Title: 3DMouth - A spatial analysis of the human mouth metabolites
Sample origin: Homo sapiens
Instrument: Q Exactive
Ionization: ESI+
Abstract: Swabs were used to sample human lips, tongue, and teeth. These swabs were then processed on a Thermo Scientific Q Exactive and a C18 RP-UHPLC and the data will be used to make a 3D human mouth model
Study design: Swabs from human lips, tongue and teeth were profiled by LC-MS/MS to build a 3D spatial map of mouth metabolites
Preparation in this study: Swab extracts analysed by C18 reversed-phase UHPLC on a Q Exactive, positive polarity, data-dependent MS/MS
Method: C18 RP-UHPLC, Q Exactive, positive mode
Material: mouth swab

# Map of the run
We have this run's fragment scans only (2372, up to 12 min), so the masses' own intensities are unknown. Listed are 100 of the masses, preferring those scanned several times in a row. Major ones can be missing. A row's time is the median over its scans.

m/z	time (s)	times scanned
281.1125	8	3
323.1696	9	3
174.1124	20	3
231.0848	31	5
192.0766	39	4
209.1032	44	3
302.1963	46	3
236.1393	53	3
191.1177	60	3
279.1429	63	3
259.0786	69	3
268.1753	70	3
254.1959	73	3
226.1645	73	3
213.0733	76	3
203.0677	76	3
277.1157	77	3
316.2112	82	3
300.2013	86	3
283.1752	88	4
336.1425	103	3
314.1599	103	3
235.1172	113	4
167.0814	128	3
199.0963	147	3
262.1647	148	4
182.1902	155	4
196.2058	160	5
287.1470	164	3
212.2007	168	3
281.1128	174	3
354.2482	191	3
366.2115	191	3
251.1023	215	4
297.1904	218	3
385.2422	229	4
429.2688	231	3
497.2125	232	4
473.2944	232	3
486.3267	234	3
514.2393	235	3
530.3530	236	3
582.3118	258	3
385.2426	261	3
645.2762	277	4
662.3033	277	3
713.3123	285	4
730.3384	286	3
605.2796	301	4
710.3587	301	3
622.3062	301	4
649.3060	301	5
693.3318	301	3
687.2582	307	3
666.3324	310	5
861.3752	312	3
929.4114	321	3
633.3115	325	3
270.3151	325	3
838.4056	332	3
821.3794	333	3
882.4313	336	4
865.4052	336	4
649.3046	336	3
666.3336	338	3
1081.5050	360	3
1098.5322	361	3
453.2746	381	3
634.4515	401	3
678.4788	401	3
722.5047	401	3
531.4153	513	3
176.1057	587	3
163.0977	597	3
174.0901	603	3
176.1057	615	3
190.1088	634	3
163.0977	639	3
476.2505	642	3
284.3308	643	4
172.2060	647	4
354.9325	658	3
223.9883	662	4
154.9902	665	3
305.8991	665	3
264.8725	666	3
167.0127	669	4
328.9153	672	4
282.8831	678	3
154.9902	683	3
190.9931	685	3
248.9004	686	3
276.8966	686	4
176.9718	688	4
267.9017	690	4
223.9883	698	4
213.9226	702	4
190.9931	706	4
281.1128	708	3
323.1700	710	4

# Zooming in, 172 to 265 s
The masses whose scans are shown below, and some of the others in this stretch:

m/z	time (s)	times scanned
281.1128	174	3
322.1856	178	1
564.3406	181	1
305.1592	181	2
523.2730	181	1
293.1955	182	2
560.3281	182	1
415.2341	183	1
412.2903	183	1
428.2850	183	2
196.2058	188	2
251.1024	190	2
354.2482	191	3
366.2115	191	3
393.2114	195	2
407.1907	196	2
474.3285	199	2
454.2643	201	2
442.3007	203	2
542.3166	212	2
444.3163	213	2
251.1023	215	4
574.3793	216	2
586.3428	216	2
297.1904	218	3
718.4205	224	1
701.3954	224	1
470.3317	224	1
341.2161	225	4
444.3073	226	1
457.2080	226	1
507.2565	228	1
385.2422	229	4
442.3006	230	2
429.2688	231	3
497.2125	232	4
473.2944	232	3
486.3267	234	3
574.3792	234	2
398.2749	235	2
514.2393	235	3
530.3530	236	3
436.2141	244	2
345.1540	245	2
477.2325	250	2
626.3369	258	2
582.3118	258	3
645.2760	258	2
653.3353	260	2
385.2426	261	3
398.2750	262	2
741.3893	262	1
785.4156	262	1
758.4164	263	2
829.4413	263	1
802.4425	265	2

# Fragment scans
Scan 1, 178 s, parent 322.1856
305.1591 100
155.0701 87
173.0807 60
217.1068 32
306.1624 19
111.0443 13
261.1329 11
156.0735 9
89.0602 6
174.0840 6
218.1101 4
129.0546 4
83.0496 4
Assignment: [M+NH4]+ of C14H24O7; best candidate, uncertain: 1,4,7,10,13-pentaoxacyclononadecane-14,19-dione, O=C1CCCCC(=O)OCCOCCOCCOCCO1.
Chance of each structure for C14H24O7 [M+NH4]+:
  1,4,7,10,13-pentaoxacyclononadecane-14,19-dione, O=C1CCCCC(=O)OCCOCCOCCOCCO1 0.52
  none of these 0.48
Peaks:
  305.1591 C14H25O7+
  261.1329 C12H21O6+
  217.1068 C10H17O5+
  173.0807 C8H13O4+
  129.0546 C6H9O3+
  111.0443 C6H7O2+
  89.0602 C4H9O2+

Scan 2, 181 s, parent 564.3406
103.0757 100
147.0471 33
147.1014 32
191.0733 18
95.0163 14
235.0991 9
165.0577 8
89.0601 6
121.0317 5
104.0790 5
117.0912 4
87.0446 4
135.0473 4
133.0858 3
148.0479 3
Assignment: Best ion formula, uncertain: C24H54NO11S+.
Peaks:
  235.0991 C10H19O4S+
  191.0733 C8H15O3S+
  165.0577 C6H13O3S+
  147.1014 C7H15O3+
  147.0471 C6H11O2S+
  135.0473 C5H11O2S+
  121.0317 C4H9O2S+
  117.0912 C6H13O2+
  103.0757 C5H11O2+
  95.0163 C2H7O2S+
  89.0601 C4H9O2+
  87.0446 C4H7O2+

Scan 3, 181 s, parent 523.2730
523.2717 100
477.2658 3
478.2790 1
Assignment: Likely formula C22H44O12 ([M+Na]+, ion C22H44NaO12+). Class: Carboxylic acids and derivatives. Another ion of the same compound would help confirm this.
Peaks:
  523.2717 precursor
  477.2658 C21H42NaO10+

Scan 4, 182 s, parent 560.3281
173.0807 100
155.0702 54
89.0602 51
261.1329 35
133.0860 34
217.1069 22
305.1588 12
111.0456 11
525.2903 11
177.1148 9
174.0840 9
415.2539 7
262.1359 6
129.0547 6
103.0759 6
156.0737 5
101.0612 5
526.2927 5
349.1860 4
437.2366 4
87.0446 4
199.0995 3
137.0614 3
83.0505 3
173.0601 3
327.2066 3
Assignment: [M+NH4]+ of C24H46O13; a weak lead is O=C(O)CCCCC(=O)OCCOCCOCCOCCOCCOCCOCCOCCOCCO or something close to it.
Chance of each structure for C24H46O13 [M+NH4]+:
  O=C(O)CCCCC(=O)OCCOCCOCCOCCOCCOCCOCCOCCOCCO 0.41
  none of these 0.59
Peaks:
  525.2903 C24H45O12+
  415.2539 C18H39O10+
  305.1588 C14H25O7+
  261.1329 C12H21O6+
  217.1069 C10H17O5+
  173.0807 C8H13O4+
  129.0547 C6H9O3+
  103.0759 C5H11O2+
  89.0602 C4H9O2+
  87.0446 C4H7O2+

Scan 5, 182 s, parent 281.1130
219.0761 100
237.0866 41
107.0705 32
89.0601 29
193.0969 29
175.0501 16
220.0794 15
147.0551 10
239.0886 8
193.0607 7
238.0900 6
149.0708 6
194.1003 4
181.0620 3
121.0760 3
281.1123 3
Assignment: Best ion formula, uncertain: C13H17N2O5+. Class: Benzene and substituted derivatives. A better scan would help confirm this.
Chance of each structure:
  Cc1ccc(NC(=O)OCCO)cc1NC(=O)OCCO as [M+H-H2O]+ 0.27
  C=COC(=O)Nc1cc(NC(=O)OCCO)ccc1C as [M+H]+ (in silico) 0.03
  none of these 0.70
Peaks:
  281.1123 precursor
  237.0866 C11H13N2O4+
  219.0761 C11H11N2O3+
  193.0969 C10H13N2O2+
  193.0607 C9H9N2O3+
  175.0501 C9H7N2O2+
  149.0708 C8H9N2O+
  147.0551 C8H7N2O+
  107.0705 C4H11O3+
  89.0601 C4H9O2+

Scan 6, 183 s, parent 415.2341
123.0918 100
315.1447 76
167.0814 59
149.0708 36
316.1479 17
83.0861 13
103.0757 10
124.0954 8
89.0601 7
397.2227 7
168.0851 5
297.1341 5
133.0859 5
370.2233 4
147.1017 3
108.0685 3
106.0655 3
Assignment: Best ion formula, uncertain: C22H31N4O4+.
Peaks:
  397.2227 C22H29N4O3+
  315.1447 C16H19N4O3+
  297.1341 C16H17N4O2+
  167.0814 C8H11N2O2+
  149.0708 C8H9N2O+
  123.0918 C7H11N2+
  103.0757 C5H11O2+
  83.0861 C6H11+

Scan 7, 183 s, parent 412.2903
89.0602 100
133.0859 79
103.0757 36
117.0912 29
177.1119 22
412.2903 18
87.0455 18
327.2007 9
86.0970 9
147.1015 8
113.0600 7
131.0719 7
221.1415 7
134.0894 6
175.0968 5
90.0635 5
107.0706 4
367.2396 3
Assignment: Best ion formula, uncertain: C19H42NO8+.
Peaks:
  412.2903 precursor
  327.2007 C14H31O8+
  177.1119 C8H17O4+
  175.0968 C8H15O4+
  147.1015 C7H15O3+
  117.0912 C6H13O2+
  113.0600 C6H9O2+
  103.0757 C5H11O2+
  89.0602 C4H9O2+
  87.0455 C4H7O2+

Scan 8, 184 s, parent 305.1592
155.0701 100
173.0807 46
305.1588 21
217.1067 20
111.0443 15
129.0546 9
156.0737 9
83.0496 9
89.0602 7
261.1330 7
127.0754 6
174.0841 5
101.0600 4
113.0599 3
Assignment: Comes out with scan 1, and the two masses fit one molecule, C14H24O7, as [M+NH4]+ there and [M+H]+ here. The ion is then C14H25O7+.
Chance of each structure:
  1,4,7,10,13-pentaoxacyclononadecane-14,19-dione, O=C1CCCCC(=O)OCCOCCOCCOCCO1 as [M+H]+ 0.37
  bis[2-(2-hydroxyethoxy)ethyl] hexanedioate, O=C(CCCCC(=O)OCCOCCO)OCCOCCO as [M+H-H2O]+ 0.08
  none of these 0.55
Peaks:
  305.1588 precursor
  261.1330 C12H21O6+
  217.1067 C10H17O5+
  173.0807 C8H13O4+
  129.0546 C6H9O3+
  127.0754 C7H11O2+
  111.0443 C6H7O2+
  101.0600 C5H9O2+
  89.0602 C4H9O2+
  83.0496 C5H7O+

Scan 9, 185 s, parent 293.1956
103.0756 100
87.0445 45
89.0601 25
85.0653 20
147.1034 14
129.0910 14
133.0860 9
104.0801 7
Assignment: Likely formula C14H28O6 ([M+H]+, ion C14H29O6+).
Chance of each structure for C14H28O6 [M+H]+:
  C=CCOCCOCCOCCOCCOCCOC 0.47
  2,12-dimethyl-1,4,7,10,13,16-hexaoxacyclooctadecane, CC1COCCOCCOCC(C)OCCOCCO1 0.03
  none of these 0.50
Peaks:
  129.0910 C7H13O2+
  103.0756 C5H11O2+
  89.0601 C4H9O2+
  87.0445 C4H7O2+
  85.0653 C5H9O+

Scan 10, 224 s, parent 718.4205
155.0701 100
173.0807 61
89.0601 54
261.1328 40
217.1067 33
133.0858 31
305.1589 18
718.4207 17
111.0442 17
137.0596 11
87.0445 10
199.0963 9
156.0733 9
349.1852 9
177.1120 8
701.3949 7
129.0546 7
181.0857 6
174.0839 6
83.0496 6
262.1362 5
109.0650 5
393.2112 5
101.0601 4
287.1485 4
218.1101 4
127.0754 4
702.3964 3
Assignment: Likely formula C32H60O16 ([M+NH4]+, ion C32H64NO16+).
Peaks:
  718.4207 precursor
  701.3949 C32H61O16+
  393.2112 C18H33O9+
  349.1852 C16H29O8+
  305.1589 C14H25O7+
  287.1485 C14H23O6+
  261.1328 C12H21O6+
  217.1067 C10H17O5+
  199.0963 C10H15O4+
  181.0857 C10H13O3+
  177.1120 C8H17O4+
  173.0807 C8H13O4+
  137.0596 C8H9O2+
  129.0546 C6H9O3+
  111.0442 C6H7O2+
  109.0650 C7H9O+
  101.0601 C5H9O2+
  89.0601 C4H9O2+
  87.0445 C4H7O2+
  83.0496 C5H7O+

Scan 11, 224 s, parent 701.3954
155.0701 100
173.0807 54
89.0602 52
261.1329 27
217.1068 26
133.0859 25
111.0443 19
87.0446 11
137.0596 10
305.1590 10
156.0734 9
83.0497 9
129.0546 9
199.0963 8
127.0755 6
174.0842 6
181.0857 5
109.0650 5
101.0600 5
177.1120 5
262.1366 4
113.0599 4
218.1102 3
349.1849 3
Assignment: Appears at about the same time as scan 10, and together they fit one molecule, C32H60O16, as [M+NH4]+ there and [M+H]+ here. So this ion is probably C32H61O16+.
Peaks:
  305.1590 C14H25O7+
  261.1329 C12H21O6+
  217.1068 C10H17O5+
  199.0963 C10H15O4+
  181.0857 C10H13O3+
  177.1120 C8H17O4+
  173.0807 C8H13O4+
  137.0596 C8H9O2+
  129.0546 C6H9O3+
  127.0755 C7H11O2+
  111.0443 C6H7O2+
  109.0650 C7H9O+
  101.0600 C5H9O2+
  89.0602 C4H9O2+
  87.0446 C4H7O2+
  83.0497 C5H7O+

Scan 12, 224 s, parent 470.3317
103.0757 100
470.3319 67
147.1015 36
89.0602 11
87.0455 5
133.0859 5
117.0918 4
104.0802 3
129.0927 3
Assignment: Best ion formula, uncertain: C22H48NO9+. Another ion of the same compound would help confirm this.
Peaks:
  470.3319 precursor
  147.1015 C7H15O3+
  103.0757 C5H11O2+
  89.0602 C4H9O2+
  87.0455 C4H7O2+

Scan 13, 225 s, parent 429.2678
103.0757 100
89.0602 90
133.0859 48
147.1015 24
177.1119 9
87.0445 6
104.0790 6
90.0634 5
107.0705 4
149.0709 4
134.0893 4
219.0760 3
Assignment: [M+H]+ of C19H40O10, probably nonaethylene glycol monomethyl ether, COCCOCCOCCOCCOCCOCCOCCOCCOCCO. Class: Organooxygen compounds.
Chance of each structure for C19H40O10 [M+H]+:
  nonaethylene glycol monomethyl ether, COCCOCCOCCOCCOCCOCCOCCOCCOCCO 0.76
  none of these 0.24
Peaks:
  177.1119 C8H17O4+
  147.1015 C7H15O3+ (*CCOCCOCCOC)
  107.0705 C4H11O3+ (*OCCOCCO)
  103.0757 C5H11O2+ (*CCOCCOC)
  89.0602 C4H9O2+
  87.0445 C4H7O2+

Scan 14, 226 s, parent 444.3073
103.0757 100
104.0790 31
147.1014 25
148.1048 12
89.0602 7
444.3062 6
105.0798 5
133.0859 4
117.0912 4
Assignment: Likely formula C20H40O9 ([M+NH4]+, ion C20H44NO9+). What was isolated is the M+2 isotope of that ion.

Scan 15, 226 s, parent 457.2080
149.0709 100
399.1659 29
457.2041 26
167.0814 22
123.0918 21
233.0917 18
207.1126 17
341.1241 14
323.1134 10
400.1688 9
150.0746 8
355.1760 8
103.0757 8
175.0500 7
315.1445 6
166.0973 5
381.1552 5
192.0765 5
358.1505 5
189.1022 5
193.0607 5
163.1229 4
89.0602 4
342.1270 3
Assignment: Candidate ion formulas, none certain: C23H29N4O6+ 0.17. By mass alone: 123.0918 C7H11N2+.

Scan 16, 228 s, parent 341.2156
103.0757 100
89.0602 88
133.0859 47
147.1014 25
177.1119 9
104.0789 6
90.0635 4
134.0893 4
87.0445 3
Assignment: [M+H]+ of C15H32O8; a weak lead is COCCOCCOCCOCCOCCOCCOCCO or something close to it. Class: Organooxygen compounds.
Chance of each structure for C15H32O8 [M+H]+:
  COCCOCCOCCOCCOCCOCCOCCO 0.50
  none of these 0.50
Peaks:
  177.1119 C8H17O4+
  147.1014 C7H15O3+
  103.0757 C5H11O2+
  89.0602 C4H9O2+

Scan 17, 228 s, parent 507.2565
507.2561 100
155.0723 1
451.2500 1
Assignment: Ion formula C22H44KO10+; adduct and structure open. Another ion of the same compound would help confirm this.

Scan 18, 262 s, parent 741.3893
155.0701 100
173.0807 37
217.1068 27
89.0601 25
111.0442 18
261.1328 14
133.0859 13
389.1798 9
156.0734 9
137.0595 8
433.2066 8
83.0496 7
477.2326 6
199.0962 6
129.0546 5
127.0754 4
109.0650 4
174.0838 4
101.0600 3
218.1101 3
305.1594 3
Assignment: Candidate ion formulas, none certain: C34H61O17+ 0.23. By mass alone: 89.0601 C4H9O2+. Possible markers: 89.0601 (polyethylene glycol unit).

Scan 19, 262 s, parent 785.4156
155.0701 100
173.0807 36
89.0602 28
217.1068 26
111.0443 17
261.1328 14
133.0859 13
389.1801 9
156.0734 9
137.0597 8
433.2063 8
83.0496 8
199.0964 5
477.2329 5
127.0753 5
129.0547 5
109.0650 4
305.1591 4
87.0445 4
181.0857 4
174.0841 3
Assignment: Best ion formula, uncertain: C36H65O18+. Another ion of the same compound would help confirm this.
Peaks:
  477.2329 C22H37O11+
  433.2063 C20H33O10+
  389.1801 C18H29O9+
  261.1328 C12H21O6+
  217.1068 C10H17O5+
  199.0964 C10H15O4+
  173.0807 C8H13O4+
  137.0597 C8H9O2+
  129.0547 C6H9O3+
  127.0753 C7H11O2+
  111.0443 C6H7O2+
  109.0650 C7H9O+
  89.0602 C4H9O2+
  83.0496 C5H7O+

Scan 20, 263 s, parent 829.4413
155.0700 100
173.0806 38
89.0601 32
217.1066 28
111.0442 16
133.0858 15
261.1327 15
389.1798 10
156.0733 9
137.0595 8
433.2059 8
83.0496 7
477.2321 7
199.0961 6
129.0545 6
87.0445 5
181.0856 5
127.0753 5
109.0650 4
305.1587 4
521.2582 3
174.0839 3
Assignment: By mass alone: 89.0601 C4H9O2+, 87.0445 C4H7O2+. Possible markers: 89.0601 (polyethylene glycol unit).

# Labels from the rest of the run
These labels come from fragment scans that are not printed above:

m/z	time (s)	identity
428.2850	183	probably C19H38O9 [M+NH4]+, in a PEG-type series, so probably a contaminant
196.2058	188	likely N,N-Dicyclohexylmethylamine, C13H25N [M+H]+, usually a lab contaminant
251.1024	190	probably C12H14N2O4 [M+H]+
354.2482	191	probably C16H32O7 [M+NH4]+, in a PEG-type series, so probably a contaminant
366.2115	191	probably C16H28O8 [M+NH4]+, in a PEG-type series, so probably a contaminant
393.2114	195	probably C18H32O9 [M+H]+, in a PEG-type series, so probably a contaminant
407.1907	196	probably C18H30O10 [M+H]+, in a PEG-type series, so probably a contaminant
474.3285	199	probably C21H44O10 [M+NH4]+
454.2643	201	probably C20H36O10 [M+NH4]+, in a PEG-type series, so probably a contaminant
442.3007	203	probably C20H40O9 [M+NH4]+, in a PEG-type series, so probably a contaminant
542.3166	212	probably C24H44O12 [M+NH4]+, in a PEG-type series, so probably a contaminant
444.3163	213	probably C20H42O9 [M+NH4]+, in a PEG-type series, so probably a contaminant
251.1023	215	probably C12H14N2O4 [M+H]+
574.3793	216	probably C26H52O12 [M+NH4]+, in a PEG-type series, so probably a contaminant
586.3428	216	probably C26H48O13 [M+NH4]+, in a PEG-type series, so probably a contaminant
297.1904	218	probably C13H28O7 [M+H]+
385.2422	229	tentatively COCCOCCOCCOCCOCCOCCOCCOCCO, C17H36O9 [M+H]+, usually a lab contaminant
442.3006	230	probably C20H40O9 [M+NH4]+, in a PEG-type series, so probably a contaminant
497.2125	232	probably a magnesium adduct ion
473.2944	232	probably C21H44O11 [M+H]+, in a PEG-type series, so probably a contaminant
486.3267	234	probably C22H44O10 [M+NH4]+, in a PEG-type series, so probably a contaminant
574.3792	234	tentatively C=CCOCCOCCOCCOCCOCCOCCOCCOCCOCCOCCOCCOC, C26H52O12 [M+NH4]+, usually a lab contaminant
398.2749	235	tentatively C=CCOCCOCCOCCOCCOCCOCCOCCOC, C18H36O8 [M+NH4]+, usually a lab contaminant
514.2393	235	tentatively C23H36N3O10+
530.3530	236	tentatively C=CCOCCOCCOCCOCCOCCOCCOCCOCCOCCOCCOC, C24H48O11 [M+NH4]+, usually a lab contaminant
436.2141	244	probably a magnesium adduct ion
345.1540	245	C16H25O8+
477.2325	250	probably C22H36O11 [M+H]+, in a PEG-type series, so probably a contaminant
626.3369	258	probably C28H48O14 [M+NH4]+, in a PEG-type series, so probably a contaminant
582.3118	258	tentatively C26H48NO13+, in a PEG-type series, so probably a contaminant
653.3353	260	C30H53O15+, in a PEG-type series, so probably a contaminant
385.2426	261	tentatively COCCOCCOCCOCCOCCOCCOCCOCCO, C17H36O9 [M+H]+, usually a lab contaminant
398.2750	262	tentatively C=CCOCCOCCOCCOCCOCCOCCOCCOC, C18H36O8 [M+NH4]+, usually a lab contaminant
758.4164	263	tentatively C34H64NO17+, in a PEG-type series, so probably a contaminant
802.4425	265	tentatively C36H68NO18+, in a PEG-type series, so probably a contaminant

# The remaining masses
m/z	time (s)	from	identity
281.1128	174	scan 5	tentatively C13H17N2O5+
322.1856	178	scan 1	tentatively 1,4,7,10,13-pentaoxacyclononadecane-14,19-dione, C14H24O7 [M+NH4]+, usually a lab contaminant
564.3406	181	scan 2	tentatively C24H54NO11S+, in a PEG-type series, so probably a contaminant
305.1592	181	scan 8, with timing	probably [M+H]+ of the molecule that gives 322.1856 (C14H24O7), usually a lab contaminant
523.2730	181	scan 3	probably C22H44O12 [M+Na]+
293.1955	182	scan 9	probably C14H28O6 [M+H]+, in a PEG-type series, so probably a contaminant
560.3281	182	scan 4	tentatively O=C(O)CCCCC(=O)OCCOCCOCCOCCOCCOCCOCCOCCOCCO or an isomer, C24H46O13 [M+NH4]+, usually a lab contaminant
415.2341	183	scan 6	tentatively C22H31N4O4+
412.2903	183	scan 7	tentatively C19H42NO8+
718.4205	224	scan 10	probably C32H60O16 [M+NH4]+, in a PEG-type series, so probably a contaminant
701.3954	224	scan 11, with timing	probably [M+H]+ of the molecule that gives 718.4205 (C32H60O16), in a PEG-type series, so probably a contaminant
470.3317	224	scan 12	tentatively C22H48NO9+, in a PEG-type series, so probably a contaminant
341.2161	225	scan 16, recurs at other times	tentatively COCCOCCOCCOCCOCCOCCOCCO or an isomer, C15H32O8 [M+H]+, usually a lab contaminant (perhaps background, or a peak's tail)
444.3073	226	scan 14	perhaps an isotope peak of C20H44NO9+
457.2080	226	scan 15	unknown
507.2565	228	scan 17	probably C22H44KO10+
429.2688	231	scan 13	likely nonaethylene glycol monomethyl ether, C19H40O10 [M+H]+, usually a lab contaminant
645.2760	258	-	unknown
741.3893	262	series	probably an ethoxylated polymer, one of a series with steps of C2H4O
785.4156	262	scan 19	tentatively C36H65O18+, in a PEG-type series, so probably a contaminant
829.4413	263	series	probably an ethoxylated polymer, one of a series with steps of C2H4O

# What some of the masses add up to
- At 178 s, 2 masses probably come from one molecule, tentatively 1,4,7,10,13-pentaoxacyclononadecane-14,19-dione (C14H24O7), usually a lab contaminant: 322.1856 [M+NH4]+ and 305.1592 [M+H]+.
- At 224 s, 2 masses probably come from one molecule, C32H60O16, in a PEG-type series, so probably a contaminant: 718.4205 [M+NH4]+ and 701.3954 [M+H]+.